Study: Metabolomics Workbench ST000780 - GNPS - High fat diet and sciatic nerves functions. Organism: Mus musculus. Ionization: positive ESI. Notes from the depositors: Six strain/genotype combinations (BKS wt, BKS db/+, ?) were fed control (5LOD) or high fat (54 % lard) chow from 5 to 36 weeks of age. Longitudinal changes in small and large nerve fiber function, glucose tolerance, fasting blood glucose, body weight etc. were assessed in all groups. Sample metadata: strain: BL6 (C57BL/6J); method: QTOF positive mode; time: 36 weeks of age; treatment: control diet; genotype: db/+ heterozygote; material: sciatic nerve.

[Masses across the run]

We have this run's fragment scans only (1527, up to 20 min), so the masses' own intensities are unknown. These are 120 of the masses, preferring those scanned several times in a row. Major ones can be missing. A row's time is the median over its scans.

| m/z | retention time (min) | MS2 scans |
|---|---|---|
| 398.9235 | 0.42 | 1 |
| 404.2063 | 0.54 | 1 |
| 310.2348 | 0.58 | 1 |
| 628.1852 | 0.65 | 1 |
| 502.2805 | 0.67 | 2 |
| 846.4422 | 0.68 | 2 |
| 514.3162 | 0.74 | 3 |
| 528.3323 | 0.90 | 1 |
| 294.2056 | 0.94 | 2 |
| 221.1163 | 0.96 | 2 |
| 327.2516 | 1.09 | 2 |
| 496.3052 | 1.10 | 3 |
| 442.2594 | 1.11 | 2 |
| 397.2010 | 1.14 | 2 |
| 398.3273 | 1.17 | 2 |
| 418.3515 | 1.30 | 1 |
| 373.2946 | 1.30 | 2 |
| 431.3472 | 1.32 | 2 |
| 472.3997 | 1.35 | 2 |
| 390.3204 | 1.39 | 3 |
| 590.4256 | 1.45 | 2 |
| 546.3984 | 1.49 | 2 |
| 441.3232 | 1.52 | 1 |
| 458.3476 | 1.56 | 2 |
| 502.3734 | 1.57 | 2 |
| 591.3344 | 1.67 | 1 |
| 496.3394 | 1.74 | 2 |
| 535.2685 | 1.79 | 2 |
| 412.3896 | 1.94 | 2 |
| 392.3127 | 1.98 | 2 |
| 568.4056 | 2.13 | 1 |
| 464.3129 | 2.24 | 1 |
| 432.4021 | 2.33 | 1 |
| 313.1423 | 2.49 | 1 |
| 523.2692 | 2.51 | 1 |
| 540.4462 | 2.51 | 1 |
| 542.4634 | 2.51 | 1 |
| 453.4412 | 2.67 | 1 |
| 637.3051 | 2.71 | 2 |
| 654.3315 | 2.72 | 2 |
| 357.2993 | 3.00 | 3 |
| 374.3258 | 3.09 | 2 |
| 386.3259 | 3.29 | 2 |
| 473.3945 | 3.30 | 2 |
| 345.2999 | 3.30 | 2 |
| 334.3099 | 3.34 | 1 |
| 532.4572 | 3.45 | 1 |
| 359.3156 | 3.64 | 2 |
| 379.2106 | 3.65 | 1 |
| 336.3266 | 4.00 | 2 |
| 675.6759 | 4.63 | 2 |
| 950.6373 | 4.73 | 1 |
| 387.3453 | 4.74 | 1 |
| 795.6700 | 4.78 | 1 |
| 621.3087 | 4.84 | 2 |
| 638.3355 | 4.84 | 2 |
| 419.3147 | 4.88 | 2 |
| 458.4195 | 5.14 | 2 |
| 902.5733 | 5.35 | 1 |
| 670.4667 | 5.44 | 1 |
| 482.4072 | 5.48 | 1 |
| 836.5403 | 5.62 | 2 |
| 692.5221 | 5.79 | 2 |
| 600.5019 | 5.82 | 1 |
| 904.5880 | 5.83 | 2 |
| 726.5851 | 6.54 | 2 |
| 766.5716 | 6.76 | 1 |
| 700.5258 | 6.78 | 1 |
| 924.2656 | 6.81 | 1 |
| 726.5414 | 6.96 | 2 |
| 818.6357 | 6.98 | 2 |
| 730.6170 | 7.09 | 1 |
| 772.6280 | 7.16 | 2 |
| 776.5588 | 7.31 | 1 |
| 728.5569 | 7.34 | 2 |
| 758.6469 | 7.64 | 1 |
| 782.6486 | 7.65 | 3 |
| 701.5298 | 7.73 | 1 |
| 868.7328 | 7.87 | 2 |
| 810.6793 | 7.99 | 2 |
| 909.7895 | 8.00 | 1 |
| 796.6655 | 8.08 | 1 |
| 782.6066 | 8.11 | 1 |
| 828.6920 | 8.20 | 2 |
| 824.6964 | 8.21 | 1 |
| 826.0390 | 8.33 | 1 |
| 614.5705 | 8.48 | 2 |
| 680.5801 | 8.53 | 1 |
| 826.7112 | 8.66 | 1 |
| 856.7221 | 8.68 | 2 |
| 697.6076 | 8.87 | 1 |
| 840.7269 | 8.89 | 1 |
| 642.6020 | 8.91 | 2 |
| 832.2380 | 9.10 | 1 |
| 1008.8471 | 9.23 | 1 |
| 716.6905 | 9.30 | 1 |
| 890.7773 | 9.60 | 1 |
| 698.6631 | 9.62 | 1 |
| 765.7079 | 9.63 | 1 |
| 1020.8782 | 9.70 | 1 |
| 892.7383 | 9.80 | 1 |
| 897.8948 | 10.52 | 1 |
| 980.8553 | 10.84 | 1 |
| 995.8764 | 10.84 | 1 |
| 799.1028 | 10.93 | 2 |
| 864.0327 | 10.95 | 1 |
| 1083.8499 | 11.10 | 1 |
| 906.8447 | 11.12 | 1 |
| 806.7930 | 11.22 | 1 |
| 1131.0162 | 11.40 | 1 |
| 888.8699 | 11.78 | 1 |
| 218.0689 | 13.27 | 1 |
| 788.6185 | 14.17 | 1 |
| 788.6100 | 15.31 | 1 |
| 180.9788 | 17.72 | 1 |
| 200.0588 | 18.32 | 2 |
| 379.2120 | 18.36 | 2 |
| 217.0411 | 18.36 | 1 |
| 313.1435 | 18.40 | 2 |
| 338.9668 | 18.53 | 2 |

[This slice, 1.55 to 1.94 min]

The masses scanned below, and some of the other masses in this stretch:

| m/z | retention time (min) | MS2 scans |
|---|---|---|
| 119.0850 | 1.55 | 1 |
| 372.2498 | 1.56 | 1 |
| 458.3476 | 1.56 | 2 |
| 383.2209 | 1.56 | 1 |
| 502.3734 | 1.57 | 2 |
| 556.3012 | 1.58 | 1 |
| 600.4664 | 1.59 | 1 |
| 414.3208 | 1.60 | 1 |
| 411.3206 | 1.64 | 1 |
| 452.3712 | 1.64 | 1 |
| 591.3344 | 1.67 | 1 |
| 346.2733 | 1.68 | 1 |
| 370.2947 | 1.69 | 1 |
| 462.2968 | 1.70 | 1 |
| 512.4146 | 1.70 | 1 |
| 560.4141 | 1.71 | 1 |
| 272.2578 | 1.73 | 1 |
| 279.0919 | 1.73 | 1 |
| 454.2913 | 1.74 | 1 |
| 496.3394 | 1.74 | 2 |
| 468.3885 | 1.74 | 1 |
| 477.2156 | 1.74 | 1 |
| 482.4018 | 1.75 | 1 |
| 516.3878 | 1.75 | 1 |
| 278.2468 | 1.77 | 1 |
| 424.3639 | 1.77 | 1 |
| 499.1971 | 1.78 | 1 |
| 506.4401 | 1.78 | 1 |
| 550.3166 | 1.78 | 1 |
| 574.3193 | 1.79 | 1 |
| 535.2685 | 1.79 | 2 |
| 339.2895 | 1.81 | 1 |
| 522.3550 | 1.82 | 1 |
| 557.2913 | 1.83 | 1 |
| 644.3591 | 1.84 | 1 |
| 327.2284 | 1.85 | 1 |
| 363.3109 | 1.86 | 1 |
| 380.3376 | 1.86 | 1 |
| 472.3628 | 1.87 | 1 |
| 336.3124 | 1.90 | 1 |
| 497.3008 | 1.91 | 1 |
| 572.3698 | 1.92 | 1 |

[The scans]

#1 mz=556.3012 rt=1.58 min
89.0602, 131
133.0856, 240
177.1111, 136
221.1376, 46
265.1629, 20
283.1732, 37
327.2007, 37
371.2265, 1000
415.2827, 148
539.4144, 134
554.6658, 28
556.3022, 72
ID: Losses from the precursor: C2H8NO4P to 415.2827. Small ions: 89.0602 C4H9O2+. Formula: undetermined. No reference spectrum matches.

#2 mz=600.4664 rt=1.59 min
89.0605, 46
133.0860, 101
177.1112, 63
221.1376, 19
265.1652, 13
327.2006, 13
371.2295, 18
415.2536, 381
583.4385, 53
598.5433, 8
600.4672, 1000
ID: [M+NH4]+ of C30H62O10; probably Polidocanol, CCCCCCCCCCCCOCCOCCOCCOCCOCCOCCOCCOCCOCCO or a near isomer.
Peak formulas, by exact mass: 89.0605 C4H9O2+; 133.0860 C6H13O3+; 177.1112 C8H17O4+; 221.1376 C10H21O5+; 371.2295 C16H35O9+; 415.2536 C18H39O10+ loss of C12H27N; 583.4385 C30H63O10+ loss of NH3; 600.4672 C30H66NO10+ (precursor)

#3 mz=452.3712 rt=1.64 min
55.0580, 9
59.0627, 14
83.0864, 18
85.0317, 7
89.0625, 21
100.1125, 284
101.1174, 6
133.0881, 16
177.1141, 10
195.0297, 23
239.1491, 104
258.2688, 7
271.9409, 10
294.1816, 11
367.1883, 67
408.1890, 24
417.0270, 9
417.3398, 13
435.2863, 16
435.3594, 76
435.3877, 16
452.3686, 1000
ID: Small ions: 100.1125 C6H14N+, 83.0864 C6H11+. Formula: undetermined. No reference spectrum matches.

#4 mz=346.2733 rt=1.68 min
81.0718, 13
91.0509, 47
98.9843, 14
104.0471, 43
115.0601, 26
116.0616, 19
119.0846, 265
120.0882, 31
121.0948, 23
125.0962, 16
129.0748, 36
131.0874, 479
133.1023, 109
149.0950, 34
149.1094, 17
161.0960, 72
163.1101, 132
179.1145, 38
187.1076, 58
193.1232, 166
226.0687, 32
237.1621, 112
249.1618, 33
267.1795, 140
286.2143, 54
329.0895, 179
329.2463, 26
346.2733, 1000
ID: Tentative composition C22H36NO2+.

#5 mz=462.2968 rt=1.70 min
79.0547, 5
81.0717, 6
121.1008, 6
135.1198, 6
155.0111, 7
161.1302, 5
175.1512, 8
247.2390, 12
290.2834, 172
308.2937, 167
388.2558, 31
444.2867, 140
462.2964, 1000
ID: Tentatively the lipid LPE O-18:3 (C23H44NO6P, [M+H]+). This ion alone may not settle the call.
Peak formulas, by exact mass: 290.2834 C20H36N+ loss of C3H9O6P; 308.2937 C20H38NO+ loss of C3H7O5P; 444.2867 C23H43NO5P+ loss of H2O; 462.2964 C23H45NO6P+ (precursor)

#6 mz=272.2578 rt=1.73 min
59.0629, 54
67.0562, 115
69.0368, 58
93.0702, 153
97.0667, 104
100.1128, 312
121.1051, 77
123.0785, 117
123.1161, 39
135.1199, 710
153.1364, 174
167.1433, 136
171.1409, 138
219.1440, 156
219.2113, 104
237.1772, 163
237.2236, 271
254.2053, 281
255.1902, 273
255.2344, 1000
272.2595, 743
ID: The ion is C16H34NO2+.

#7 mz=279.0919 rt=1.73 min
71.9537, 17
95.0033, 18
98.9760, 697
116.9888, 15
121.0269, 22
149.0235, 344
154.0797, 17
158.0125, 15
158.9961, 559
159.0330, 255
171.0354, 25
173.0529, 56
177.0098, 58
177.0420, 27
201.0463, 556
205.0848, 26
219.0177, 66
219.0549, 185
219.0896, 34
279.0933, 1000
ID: The ion is C18H16OP+. Some main peaks are unassigned, so the spectrum may be mixed.

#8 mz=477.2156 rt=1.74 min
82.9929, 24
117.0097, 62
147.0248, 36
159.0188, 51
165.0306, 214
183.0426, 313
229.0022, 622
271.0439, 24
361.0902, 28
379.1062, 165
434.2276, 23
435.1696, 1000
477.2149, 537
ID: Tentative composition C22H39O7P2+. Class: Benzene and substituted derivatives.
Peak formulas, by exact mass: 165.0306 C5H10O4P+; 229.0022 C5H11O6P2+; 379.1062 C15H25O7P2+ loss of C7H14; 435.1696 C19H33O7P2+ loss of C3H6; 477.2149 C22H39O7P2+ (precursor)

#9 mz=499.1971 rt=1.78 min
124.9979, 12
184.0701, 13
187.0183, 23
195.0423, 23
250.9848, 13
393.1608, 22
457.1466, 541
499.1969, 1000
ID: Tentative composition C22H38NaO7P2+. This ion alone may not settle the call.

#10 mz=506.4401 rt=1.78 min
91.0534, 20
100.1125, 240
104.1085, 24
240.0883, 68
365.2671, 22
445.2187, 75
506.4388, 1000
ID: Small ions: 104.1085 C5H14NO+, 100.1125 C6H14N+. Formula: undetermined. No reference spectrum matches.

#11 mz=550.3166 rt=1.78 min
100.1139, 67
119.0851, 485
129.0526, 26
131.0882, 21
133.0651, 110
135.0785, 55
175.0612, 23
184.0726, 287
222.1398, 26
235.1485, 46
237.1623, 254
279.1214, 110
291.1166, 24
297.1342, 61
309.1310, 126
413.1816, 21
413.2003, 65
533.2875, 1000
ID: Formula: undetermined. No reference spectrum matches.

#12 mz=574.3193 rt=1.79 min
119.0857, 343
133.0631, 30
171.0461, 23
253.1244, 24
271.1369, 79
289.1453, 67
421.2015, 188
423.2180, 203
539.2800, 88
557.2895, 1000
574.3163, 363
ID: Small ions: 119.0857 C9H11+. Formula: undetermined. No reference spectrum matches.

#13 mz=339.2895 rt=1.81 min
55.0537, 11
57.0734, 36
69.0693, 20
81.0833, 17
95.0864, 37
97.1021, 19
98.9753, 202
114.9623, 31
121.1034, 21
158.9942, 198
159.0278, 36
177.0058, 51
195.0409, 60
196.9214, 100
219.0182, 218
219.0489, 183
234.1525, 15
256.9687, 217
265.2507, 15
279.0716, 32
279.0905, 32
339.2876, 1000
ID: Small ions: 97.1021 C7H13+, 95.0864 C7H11+, 69.0693 C5H9+. Formula: undetermined. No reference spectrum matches.

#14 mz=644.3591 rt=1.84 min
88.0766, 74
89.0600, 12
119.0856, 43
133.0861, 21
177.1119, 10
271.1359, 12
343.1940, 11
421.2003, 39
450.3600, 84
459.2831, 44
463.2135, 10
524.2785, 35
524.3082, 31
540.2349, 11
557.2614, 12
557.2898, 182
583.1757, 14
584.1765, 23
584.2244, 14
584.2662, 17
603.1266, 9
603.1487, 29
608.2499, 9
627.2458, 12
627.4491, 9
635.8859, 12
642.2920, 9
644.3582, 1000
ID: Small ions: 119.0856 C9H11+, 89.0600 C4H9O2+, 88.0766 C4H10NO+. Formula: undetermined. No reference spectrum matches.

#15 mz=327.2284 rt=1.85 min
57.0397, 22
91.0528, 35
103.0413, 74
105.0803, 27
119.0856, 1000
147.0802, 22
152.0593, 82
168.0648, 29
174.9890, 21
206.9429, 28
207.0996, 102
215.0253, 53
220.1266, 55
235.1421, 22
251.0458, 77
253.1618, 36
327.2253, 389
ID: Likely formula C20H32O2 ([M+Na]+, ion C20H32NaO2+).
Peak formulas, by exact mass: 119.0856 C9H11+

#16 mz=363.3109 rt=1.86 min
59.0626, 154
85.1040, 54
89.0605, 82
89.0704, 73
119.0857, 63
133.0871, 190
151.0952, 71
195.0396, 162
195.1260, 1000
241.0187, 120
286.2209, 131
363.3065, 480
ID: Tentative composition C20H43O5+.

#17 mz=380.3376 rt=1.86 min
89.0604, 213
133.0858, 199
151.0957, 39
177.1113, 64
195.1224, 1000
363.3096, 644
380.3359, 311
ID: [M+NH4]+ of C20H42O5; probably 3,6,9,12-Tetraoxatetracosan-1-ol, CCCCCCCCCCCCOCCOCCOCCOCCO or a near isomer.
Peak formulas, by exact mass: 195.1224 C8H19O5+ loss of C12H27N; 363.3096 C20H43O5+ loss of NH3; 380.3359 C20H46NO5+ (precursor)

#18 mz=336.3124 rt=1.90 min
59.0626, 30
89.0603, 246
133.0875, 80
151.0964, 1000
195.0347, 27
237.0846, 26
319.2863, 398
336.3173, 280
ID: [M+NH4]+ of C18H38O4; a weak lead is Triethylene Glycol Monododecyl Ether, CCCCCCCCCCCCOCCOCCOCCO or something close to it. A better scan would help confirm this.
Peak formulas, by exact mass: 151.0964 C6H15O4+ loss of C12H27N; 319.2863 C18H39O4+ loss of NH3

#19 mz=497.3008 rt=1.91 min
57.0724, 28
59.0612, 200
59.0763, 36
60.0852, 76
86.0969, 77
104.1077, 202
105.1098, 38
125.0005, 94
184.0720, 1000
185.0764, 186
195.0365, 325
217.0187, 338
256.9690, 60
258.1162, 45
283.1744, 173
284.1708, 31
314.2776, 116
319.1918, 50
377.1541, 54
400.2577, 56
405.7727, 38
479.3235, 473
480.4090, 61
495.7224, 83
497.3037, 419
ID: Small ions: 104.1077 C5H14NO+, 86.0969 C5H12N+, 59.0612 C2H7N2+. Often a marker: 104.1077 (choline); isomers are possible. Formula: undetermined. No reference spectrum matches.

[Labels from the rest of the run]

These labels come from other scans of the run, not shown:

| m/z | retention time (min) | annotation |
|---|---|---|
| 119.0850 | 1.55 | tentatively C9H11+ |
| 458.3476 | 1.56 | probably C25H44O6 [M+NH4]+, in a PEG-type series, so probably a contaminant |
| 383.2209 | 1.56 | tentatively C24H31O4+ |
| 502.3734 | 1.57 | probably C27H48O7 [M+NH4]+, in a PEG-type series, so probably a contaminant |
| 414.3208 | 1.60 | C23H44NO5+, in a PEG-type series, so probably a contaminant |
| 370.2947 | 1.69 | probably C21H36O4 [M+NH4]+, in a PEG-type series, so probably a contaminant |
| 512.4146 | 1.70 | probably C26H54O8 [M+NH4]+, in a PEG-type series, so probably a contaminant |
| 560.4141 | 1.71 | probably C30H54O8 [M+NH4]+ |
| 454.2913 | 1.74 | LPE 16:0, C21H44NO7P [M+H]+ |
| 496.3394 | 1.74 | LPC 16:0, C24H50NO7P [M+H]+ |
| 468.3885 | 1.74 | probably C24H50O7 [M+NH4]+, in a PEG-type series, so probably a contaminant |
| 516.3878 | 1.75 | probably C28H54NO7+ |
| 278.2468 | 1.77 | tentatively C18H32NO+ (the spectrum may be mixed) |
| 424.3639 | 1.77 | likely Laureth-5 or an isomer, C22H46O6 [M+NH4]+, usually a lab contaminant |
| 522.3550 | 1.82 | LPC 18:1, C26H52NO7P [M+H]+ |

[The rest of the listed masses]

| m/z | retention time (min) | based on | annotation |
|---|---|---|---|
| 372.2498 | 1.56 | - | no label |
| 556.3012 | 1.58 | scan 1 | no label |
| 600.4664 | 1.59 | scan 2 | likely Polidocanol or an isomer, C30H62O10 [M+NH4]+, usually a lab contaminant |
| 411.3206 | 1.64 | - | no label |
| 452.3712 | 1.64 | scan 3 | no label |
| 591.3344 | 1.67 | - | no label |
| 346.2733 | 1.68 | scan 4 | tentatively C22H36NO2+ |
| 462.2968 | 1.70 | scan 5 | tentatively LPE O-18:3, C23H44NO6P [M+H]+ |
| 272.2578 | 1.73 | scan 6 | probably C16H34NO2+ |
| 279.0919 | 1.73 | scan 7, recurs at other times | probably C18H16OP+ (the spectrum may be mixed) (perhaps background, or a peak's tail) |
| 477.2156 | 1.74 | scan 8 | tentatively C22H39O7P2+ |
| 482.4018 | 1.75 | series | likely an ethoxylated polymer, one of a series 44.026 Da apart in neutral mass |
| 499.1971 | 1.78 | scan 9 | tentatively C22H38NaO7P2+ |
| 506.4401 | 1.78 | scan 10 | no label |
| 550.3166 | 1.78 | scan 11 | no label |
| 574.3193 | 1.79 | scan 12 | no label |
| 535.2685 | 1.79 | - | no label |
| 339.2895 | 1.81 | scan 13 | no label |
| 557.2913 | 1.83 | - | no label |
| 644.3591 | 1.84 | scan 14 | no label |
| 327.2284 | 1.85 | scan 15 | probably C20H32O2 [M+Na]+ |
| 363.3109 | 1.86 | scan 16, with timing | probably [M+H]+ of the molecule that gives 380.3376 (likely 3,6,9,12-Tetraoxatetracosan-1-ol or an isomer), usually a lab contaminant |
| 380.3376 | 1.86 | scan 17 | likely 3,6,9,12-Tetraoxatetracosan-1-ol or an isomer, C20H42O5 [M+NH4]+, usually a lab contaminant |
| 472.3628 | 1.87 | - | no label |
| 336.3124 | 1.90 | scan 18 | tentatively Triethylene Glycol Monododecyl Ether or an isomer, C18H38O4 [M+NH4]+, usually a lab contaminant |
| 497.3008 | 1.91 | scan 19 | no label |
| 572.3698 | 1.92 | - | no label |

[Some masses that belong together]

- At 1.86 min, 2 masses probably come from one molecule, likely 3,6,9,12-Tetraoxatetracosan-1-ol or an isomer (C20H42O5), usually a lab contaminant: 380.3376 [M+NH4]+ and 363.3109 [M+H]+.